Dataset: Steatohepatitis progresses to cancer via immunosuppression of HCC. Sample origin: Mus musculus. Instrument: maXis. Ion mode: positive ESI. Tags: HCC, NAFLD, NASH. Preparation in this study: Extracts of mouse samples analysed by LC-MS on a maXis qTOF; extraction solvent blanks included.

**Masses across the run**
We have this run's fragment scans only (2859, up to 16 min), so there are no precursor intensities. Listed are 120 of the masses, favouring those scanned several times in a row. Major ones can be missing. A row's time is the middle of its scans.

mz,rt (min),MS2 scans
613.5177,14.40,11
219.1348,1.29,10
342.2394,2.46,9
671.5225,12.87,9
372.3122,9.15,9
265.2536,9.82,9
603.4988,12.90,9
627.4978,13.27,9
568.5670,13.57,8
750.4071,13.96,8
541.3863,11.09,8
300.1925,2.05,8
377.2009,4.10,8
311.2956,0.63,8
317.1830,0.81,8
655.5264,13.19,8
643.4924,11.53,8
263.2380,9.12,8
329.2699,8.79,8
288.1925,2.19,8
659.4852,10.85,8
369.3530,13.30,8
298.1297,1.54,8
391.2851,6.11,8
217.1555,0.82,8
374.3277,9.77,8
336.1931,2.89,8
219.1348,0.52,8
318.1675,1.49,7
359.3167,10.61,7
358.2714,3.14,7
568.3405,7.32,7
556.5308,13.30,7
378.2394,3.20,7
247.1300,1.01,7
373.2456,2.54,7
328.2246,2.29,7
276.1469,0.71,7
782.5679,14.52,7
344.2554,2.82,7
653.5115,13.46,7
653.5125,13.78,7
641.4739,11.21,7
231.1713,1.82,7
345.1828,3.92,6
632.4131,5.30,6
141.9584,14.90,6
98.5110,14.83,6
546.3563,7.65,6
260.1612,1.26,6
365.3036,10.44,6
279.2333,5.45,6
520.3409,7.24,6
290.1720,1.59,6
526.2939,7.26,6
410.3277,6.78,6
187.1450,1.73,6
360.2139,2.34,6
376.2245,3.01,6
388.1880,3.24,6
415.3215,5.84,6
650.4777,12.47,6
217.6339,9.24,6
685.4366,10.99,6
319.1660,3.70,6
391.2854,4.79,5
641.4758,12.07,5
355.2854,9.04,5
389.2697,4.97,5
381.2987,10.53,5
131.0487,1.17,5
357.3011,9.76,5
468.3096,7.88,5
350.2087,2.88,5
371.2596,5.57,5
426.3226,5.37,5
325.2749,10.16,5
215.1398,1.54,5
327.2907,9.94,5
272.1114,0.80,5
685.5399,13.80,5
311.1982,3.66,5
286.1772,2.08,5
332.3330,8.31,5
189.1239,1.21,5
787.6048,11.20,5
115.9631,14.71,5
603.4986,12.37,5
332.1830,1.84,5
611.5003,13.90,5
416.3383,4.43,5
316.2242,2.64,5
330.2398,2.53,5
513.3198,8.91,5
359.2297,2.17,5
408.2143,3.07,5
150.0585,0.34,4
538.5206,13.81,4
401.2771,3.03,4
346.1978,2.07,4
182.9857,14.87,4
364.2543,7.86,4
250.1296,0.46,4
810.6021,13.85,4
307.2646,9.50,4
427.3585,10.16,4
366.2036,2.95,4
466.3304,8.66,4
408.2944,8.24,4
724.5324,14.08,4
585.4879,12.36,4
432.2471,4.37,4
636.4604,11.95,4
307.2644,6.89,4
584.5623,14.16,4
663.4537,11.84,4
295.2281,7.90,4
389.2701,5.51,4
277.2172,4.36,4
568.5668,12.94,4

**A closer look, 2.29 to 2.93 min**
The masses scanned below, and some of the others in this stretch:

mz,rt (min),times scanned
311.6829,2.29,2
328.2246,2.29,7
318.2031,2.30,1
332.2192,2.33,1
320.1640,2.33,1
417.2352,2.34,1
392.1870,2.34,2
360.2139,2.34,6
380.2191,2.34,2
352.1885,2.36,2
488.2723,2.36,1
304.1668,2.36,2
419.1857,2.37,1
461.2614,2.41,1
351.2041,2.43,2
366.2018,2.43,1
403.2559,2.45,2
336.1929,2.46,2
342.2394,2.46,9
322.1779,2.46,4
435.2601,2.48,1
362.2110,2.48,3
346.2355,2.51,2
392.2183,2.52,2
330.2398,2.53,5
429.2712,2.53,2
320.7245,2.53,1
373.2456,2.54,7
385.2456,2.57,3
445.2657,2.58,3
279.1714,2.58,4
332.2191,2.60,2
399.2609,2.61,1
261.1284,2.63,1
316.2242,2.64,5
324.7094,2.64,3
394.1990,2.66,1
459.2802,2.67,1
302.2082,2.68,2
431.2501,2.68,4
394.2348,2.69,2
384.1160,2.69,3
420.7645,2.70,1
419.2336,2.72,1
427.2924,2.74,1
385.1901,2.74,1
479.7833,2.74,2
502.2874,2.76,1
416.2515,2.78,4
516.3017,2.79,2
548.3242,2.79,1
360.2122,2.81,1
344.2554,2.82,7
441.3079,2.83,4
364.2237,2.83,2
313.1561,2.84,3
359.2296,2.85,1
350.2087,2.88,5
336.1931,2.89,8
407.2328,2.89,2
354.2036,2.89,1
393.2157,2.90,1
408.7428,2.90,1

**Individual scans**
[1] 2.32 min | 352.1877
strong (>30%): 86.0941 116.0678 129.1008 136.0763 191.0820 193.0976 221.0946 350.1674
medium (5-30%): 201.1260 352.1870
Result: Ion formula probably C17H26N3O5+. (p = 0.59).
Peak assignments:
- 136.0763 = C8H10NO+
- 191.0820 = C10H11N2O2+
- 193.0976 = C10H13N2O2+
- 201.1260 = C14H17O+
- 221.0946 = C16H13O+
- 352.1870 = precursor
Candidates for C17H25N3O5 [M+H]+, with the chance of each:
- 0.15 Gly-Tyr-Leu, CC(C)CC(NC(=O)C(Cc1ccc(O)cc1)NC(=O)CN)C(=O)O
- 0.10 Tyr-Gly-Leu, CC(C)CC(NC(=O)CNC(=O)C(N)Cc1ccc(O)cc1)C(=O)O
- 0.09 Gly-Tyr-Ile, CCC(C)C(NC(=O)C(Cc1ccc(O)cc1)NC(=O)CN)C(=O)O
- 0.07 Tyr-Gly-Ile, CCC(C)C(NC(=O)CNC(=O)C(N)Cc1ccc(O)cc1)C(=O)O
- 0.59 other

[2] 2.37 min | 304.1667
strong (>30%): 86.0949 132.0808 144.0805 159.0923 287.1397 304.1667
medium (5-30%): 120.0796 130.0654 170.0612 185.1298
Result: The ion is C16H22N3O3+. This scan alone may not settle the call.

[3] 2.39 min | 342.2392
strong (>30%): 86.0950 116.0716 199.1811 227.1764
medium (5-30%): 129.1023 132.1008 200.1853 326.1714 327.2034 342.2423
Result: Ion formula probably C17H32N3O4+.

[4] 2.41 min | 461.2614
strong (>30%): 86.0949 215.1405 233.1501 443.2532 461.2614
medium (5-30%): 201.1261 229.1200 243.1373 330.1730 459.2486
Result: Ion formula probably C20H37N4O8+. (p = 0.57).
Peak assignments:
- 201.1261 = C14H17O+
- 215.1405 = C13H17N3+•
- 229.1200 = C13H15N3O+•
- 233.1501 = C10H21N2O4+
- 243.1373 = C16H19O2+
- 461.2614 = precursor

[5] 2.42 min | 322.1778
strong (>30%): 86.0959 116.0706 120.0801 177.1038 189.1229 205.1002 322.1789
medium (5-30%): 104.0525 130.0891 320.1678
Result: [M+H]+ of C16H23N3O4; a weak lead is Gly-Phe-Val, CC(C)C(NC(=O)C(Cc1ccccc1)NC(=O)CN)C(=O)O or something close to it. (p = 0.52).
Peak assignments:
- 86.0959 = C5H12N+
- 116.0706 = C5H10NO2+
- 120.0801 = C8H10N+
- 189.1229 = C8H17N2O3+
- 322.1789 = precursor

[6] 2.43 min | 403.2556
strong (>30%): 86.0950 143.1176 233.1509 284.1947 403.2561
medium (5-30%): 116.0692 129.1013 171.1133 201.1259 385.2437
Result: Likely formula C18H34N4O6 ([M+H]+, ion C18H35N4O6+). (p = 0.91).
Peak assignments:
- 129.1013 = C6H13N2O+
- 143.1176 = C7H15N2O+
- 171.1133 = C8H15N2O2+
- 284.1947 = C14H26N3O3+
- 385.2437 = C18H33N4O5+ loss of H2O
- 403.2561 = precursor

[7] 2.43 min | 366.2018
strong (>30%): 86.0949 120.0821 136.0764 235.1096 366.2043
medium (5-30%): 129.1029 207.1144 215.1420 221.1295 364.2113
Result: Ion formula probably C18H28N3O5+. This scan alone may not settle the call.

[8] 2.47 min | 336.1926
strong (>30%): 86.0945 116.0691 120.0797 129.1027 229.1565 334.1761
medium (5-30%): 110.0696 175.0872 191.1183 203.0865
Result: Likely formula C17H25N3O4 ([M+H]+, ion C17H26N3O4+). (p = 0.80).
Peak assignments:
- 120.0797 = C8H10N+
- 129.1027 = C6H13N2O+
- 175.0872 = C10H11N2O+
- 191.1183 = C11H15N2O+
- 229.1565 = C14H19N3+•
Candidates for C17H25N3O4 [M+H]+, with the chance of each:
- 0.14 Leu-Phe-Gly, CC(C)CC(N)C(=O)NC(Cc1ccccc1)C(=O)NCC(=O)O
- 0.13 Leu-Gly-Phe, CC(C)CC(N)C(=O)NCC(=O)NC(Cc1ccccc1)C(=O)O
- 0.09 Gly-Leu-Phe, CC(C)CC(NC(=O)CN)C(=O)NC(Cc1ccccc1)C(=O)O
- 0.04 Phe-Gly-Leu, CC(C)CC(NC(=O)CNC(=O)C(N)Cc1ccccc1)C(=O)O
- 0.60 other

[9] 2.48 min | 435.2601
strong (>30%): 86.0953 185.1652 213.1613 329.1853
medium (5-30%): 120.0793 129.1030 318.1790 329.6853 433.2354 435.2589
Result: Ion formula probably C22H35N4O5+. This scan alone may not settle the call. (p = 0.57).
Peak assignments:
- 86.0953 = C5H12N+
- 185.1652 = C10H21N2O+
- 318.1790 = C17H24N3O3+
- 329.1853 = C19H25N2O3+
- 435.2589 = precursor

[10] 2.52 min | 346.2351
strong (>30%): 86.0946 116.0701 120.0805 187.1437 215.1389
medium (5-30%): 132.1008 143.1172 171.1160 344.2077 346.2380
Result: Likely formula C16H31N3O5 ([M+H]+, ion C16H32N3O5+). This scan alone may not settle the call. (p = 0.84).
Peak assignments:
- 116.0701 = C5H10NO2+
- 120.0805 = C8H10N+
- 132.1008 = C6H14NO2+
- 143.1172 = C7H15N2O+
- 171.1160 = C13H15+
- 187.1437 = C9H19N2O2+
- 215.1389 = C10H19N2O3+

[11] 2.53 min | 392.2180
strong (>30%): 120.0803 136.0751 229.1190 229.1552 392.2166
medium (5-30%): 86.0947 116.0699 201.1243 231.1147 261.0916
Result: Likely formula C20H29N3O5 ([M+H]+, ion C20H30N3O5+). (p = 0.72).
Peak assignments:
- 116.0699 = C5H10NO2+
- 120.0803 = C8H10N+
- 136.0751 = C8H10NO+
- 229.1190 = C10H17N2O4+
- 229.1552 = C11H21N2O3+
- 392.2166 = precursor
Candidates for C20H29N3O5 [M+H]+, with the chance of each:
- 0.08 Tyr-Pro-Ile, CCC(C)C(NC(=O)C1CCCN1C(=O)C(N)Cc1ccc(O)cc1)C(=O)O
- 0.07 Tyr-Pro-Leu, CC(C)CC(NC(=O)C1CCCN1C(=O)C(N)Cc1ccc(O)cc1)C(=O)O
- 0.85 other

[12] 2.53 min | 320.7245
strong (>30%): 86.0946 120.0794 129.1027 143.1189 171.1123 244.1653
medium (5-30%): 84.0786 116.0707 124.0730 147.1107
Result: Fragments with one fitting formula: 116.0707 C5H10NO2+.

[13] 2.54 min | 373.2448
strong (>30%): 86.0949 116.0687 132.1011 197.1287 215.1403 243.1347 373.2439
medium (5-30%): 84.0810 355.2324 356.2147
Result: Ion formula probably C17H33N4O5+. (p = 0.59).
Peak assignments:
- 84.0810 = C5H10N+
- 132.1011 = C6H14NO2+
- 197.1287 = C10H17N2O2+
- 243.1347 = C11H19N2O4+
- 355.2324 = C17H31N4O4+ loss of H2O
- 373.2439 = precursor
Candidates for C17H32N4O5 [M+H]+, with the chance of each:
- 0.06 Leu-Gln-Ile, CCC(C)C(NC(=O)C(CCC(N)=O)NC(=O)C(N)CC(C)C)C(=O)O
- 0.05 Gln-Ile-Leu, CCC(C)C(NC(=O)C(N)CCC(N)=O)C(=O)NC(CC(C)C)C(=O)O
- 0.89 other

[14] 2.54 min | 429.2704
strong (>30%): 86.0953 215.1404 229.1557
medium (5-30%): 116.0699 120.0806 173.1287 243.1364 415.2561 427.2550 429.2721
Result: Ion formula probably C20H37N4O6+. (p = 0.80).
Peak assignments:
- 86.0953 = C5H12N+
- 116.0699 = C5H10NO2+
- 120.0806 = C8H10N+
- 173.1287 = C8H17N2O2+
- 215.1404 = C13H17N3+•
- 229.1557 = C14H19N3+•
- 415.2561 = C19H35N4O6+ loss of CH2
- 429.2721 = precursor

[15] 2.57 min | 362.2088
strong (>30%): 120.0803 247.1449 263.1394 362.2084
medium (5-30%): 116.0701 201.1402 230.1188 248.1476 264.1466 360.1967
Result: [M+H]+ of C19H27N3O4; a weak lead is Val-Phe-Pro, CC(C)C(N)C(=O)NC(Cc1ccccc1)C(=O)N1CCCC1C(=O)O or something close to it. (p = 0.52).
Peak assignments:
- 116.0701 = C5H10NO2+
- 120.0803 = C8H10N+
- 247.1449 = C14H19N2O2+
- 263.1394 = C14H19N2O3+ loss of C5H9NO
- 264.1466 = C14H20N2O3+•
- 362.2084 = precursor

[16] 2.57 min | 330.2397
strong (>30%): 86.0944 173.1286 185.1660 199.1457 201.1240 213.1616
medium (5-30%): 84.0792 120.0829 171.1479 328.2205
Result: The ion is C16H32N3O4+. This scan alone may not settle the call.

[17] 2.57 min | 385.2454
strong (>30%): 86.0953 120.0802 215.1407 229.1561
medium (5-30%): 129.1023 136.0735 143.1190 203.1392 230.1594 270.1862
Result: Likely formula C18H32N4O5 ([M+H]+, ion C18H33N4O5+).

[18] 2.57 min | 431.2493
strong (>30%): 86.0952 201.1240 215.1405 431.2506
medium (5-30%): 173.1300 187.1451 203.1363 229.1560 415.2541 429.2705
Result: Ion formula probably C19H35N4O7+. (p = 0.77).
Peak assignments:
- 201.1240 = C9H17N2O3+
- 215.1405 = C13H17N3+•
- 229.1560 = C14H19N3+•
- 431.2506 = precursor

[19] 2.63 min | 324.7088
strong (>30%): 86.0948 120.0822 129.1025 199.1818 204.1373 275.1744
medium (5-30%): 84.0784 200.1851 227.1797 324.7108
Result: No annotation.

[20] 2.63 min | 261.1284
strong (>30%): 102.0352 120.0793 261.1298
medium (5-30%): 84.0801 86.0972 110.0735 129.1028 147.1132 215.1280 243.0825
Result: Fragments with one fitting formula: 129.1028 C6H13N2O+.

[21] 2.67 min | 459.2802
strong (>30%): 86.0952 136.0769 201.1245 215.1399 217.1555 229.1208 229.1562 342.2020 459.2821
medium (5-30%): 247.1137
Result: Ion formula probably C21H39N4O7+. This scan alone may not settle the call.

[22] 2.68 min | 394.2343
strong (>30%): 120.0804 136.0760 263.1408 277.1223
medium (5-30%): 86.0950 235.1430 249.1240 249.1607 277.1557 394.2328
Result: [M+H]+ of C20H31N3O5; a weak lead is Tyr-Val-Ile, CCC(C)C(NC(=O)C(NC(=O)C(N)Cc1ccc(O)cc1)C(C)C)C(=O)O or something close to it. (p = 0.50).
Peak assignments:
- 120.0804 = C8H10N+
- 136.0760 = C8H10NO+
- 235.1430 = C13H19N2O2+
- 249.1240 = C13H17N2O3+
- 263.1408 = C17H17N3+•
- 277.1557 = C18H19N3+•
- 394.2328 = precursor

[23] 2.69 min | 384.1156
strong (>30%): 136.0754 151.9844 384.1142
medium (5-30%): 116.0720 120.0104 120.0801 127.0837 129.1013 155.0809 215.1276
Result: Fragments with one fitting formula: 120.0801 C8H10N+. Commonly read as 120.0801 (phenylalanine immonium), though other structures fit.

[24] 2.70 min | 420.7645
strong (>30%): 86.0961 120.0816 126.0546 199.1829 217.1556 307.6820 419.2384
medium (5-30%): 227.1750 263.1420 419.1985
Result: Fragments with one fitting formula: 86.0961 C5H12N+. Commonly read as 86.0961 (leucine or isoleucine immonium), though other structures fit.

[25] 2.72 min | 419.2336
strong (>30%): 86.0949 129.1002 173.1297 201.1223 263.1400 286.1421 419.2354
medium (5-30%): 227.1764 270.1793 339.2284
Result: Unknown.

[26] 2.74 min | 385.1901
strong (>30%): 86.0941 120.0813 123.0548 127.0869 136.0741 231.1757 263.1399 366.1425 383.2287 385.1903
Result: Fragments with one fitting formula: 127.0869 C6H11N2O+, 120.0813 C8H10N+. Commonly read as 120.0813 (phenylalanine immonium), though other structures fit.

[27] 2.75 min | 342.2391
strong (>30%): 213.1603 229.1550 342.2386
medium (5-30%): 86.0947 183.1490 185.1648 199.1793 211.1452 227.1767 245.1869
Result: [M+H]+ of C17H31N3O4; a weak lead is diprotin A, CCC(C)C(N)C(=O)N1CCCC1C(=O)NC(C(=O)O)C(C)CC or something close to it. (p = 0.61). Likely class: Carboxylic acids and derivatives.
Peak assignments:
- 183.1490 = C10H19N2O+
- 185.1648 = C10H21N2O+
- 199.1793 = C11H23N2O+
- 213.1603 = C11H21N2O2+
- 229.1550 = C11H21N2O3+
- 245.1869 = C15H23N3+•
- 342.2386 = precursor
Candidates for C17H31N3O4 [M+H]+, with the chance of each:
- 0.16 diprotin A, CCC(C)C(N)C(=O)N1CCCC1C(=O)NC(C(=O)O)C(C)CC
- 0.84 other

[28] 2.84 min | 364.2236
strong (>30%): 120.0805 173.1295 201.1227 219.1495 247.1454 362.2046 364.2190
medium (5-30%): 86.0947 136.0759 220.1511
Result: [M+H]+ of C19H29N3O4; a weak lead is Phe-Val-Val, CC(C)C(NC(=O)C(NC(=O)C(N)Cc1ccccc1)C(C)C)C(=O)O or something close to it. (p = 0.51).
Peak assignments:
- 120.0805 = C8H10N+
- 136.0759 = C8H10NO+
- 201.1227 = C9H17N2O3+
- 219.1495 = C13H19N2O+
- 364.2190 = precursor
Candidates for C19H29N3O4 [M+H]+, with the chance of each:
- 0.25 Phe-Val-Val, CC(C)C(NC(=O)C(NC(=O)C(N)Cc1ccccc1)C(C)C)C(=O)O
- 0.75 other

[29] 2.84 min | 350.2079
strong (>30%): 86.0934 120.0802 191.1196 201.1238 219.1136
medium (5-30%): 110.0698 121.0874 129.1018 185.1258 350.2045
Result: Likely formula C18H27N3O4 ([M+H]+, ion C18H28N3O4+).

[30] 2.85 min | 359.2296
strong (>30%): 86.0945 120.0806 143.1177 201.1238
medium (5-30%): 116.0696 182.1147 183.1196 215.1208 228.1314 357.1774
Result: The ion is C16H31N4O5+. This scan alone may not settle the call.

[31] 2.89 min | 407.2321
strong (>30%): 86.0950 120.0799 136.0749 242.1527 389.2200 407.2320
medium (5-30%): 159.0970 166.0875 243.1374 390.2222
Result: Losses from the precursor: H2O to 389.2200. Fragments with one fitting formula: 120.0799 C8H10N+. Commonly read as 120.0799 (phenylalanine immonium), though other structures fit.

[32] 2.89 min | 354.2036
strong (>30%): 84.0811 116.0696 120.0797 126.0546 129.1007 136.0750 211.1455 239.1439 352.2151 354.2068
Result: Fragments with one fitting formula: 120.0797 C8H10N+, 116.0696 C5H10NO2+, 84.0811 C5H10N+. Commonly read as 120.0797 (phenylalanine immonium), 84.0811 (lysine or pipecolate immonium), though other structures fit.

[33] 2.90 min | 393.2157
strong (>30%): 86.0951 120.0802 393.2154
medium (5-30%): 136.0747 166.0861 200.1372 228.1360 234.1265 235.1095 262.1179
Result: Likely formula C19H28N4O5 ([M+H]+, ion C19H29N4O5+). This scan alone may not settle the call. (p = 0.87).
Peak assignments:
- 120.0802 = C8H10N+
- 136.0747 = C8H10NO+
- 166.0861 = C9H12NO2+
- 234.1265 = C17H16N+
- 262.1179 = C13H16N3O3+
- 393.2154 = precursor
Candidates for C19H28N4O5 [M+H]+, with the chance of each:
- 0.04 Asn-Ile-Phe, CCC(C)C(NC(=O)C(N)CC(N)=O)C(=O)NC(Cc1ccccc1)C(=O)O
- 0.03 Phe-Asn-Ile, CCC(C)C(NC(=O)C(CC(N)=O)NC(=O)C(N)Cc1ccccc1)C(=O)O
- 0.03 Asn-Leu-Phe, CC(C)CC(NC(=O)C(N)CC(N)=O)C(=O)NC(Cc1ccccc1)C(=O)O
- 0.90 other

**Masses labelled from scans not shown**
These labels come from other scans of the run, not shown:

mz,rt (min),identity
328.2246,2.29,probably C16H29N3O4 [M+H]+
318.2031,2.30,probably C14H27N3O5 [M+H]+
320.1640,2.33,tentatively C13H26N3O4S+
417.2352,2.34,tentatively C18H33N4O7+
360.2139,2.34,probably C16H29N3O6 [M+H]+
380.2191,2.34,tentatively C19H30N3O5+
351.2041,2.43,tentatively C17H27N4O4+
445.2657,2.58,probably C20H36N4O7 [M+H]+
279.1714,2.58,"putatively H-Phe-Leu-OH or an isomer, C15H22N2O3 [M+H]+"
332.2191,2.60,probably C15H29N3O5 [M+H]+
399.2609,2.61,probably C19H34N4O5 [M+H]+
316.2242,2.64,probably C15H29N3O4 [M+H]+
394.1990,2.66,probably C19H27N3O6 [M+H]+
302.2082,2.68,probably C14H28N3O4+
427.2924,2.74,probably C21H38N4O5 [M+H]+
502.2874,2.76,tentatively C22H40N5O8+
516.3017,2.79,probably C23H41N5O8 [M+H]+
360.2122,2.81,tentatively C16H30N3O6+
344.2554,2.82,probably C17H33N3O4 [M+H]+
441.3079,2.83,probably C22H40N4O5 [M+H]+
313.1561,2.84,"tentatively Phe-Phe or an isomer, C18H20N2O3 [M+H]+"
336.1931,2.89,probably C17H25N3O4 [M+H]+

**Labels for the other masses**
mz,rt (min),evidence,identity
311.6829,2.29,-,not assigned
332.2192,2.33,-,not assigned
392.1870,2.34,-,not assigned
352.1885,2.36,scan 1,tentatively C17H26N3O5+
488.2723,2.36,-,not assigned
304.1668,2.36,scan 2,probably C16H22N3O3+
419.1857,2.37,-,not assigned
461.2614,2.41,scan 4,tentatively C20H37N4O8+
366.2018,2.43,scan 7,tentatively C18H28N3O5+
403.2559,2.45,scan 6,probably C18H34N4O6 [M+H]+
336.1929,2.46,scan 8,probably C17H25N3O4 [M+H]+
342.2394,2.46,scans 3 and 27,"tentatively diprotin A or an isomer, C17H31N3O4 [M+H]+"
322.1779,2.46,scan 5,"tentatively Gly-Phe-Val or an isomer, C16H23N3O4 [M+H]+"
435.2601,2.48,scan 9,tentatively C22H35N4O5+
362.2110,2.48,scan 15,"tentatively Val-Phe-Pro or an isomer, C19H27N3O4 [M+H]+"
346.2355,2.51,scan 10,probably C16H31N3O5 [M+H]+
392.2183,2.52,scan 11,probably C20H29N3O5 [M+H]+
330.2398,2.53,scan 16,probably C16H32N3O4+
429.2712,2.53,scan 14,tentatively C20H37N4O6+
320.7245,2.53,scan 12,not assigned
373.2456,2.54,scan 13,tentatively C17H33N4O5+
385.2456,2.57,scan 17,probably C18H32N4O5 [M+H]+
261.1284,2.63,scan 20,not assigned
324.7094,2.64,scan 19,not assigned
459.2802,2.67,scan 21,tentatively C21H39N4O7+
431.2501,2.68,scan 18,tentatively C19H35N4O7+
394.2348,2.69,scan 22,"tentatively Tyr-Val-Ile or an isomer, C20H31N3O5 [M+H]+"
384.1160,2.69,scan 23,not assigned
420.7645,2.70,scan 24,not assigned
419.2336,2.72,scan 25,not assigned
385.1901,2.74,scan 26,not assigned
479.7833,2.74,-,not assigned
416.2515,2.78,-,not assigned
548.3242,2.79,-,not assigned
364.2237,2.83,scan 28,"tentatively Phe-Val-Val or an isomer, C19H29N3O4 [M+H]+"
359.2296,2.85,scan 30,probably C16H31N4O5+
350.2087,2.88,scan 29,probably C18H27N3O4 [M+H]+
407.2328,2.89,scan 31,not assigned
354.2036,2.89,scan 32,not assigned
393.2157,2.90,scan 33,probably C19H28N4O5 [M+H]+
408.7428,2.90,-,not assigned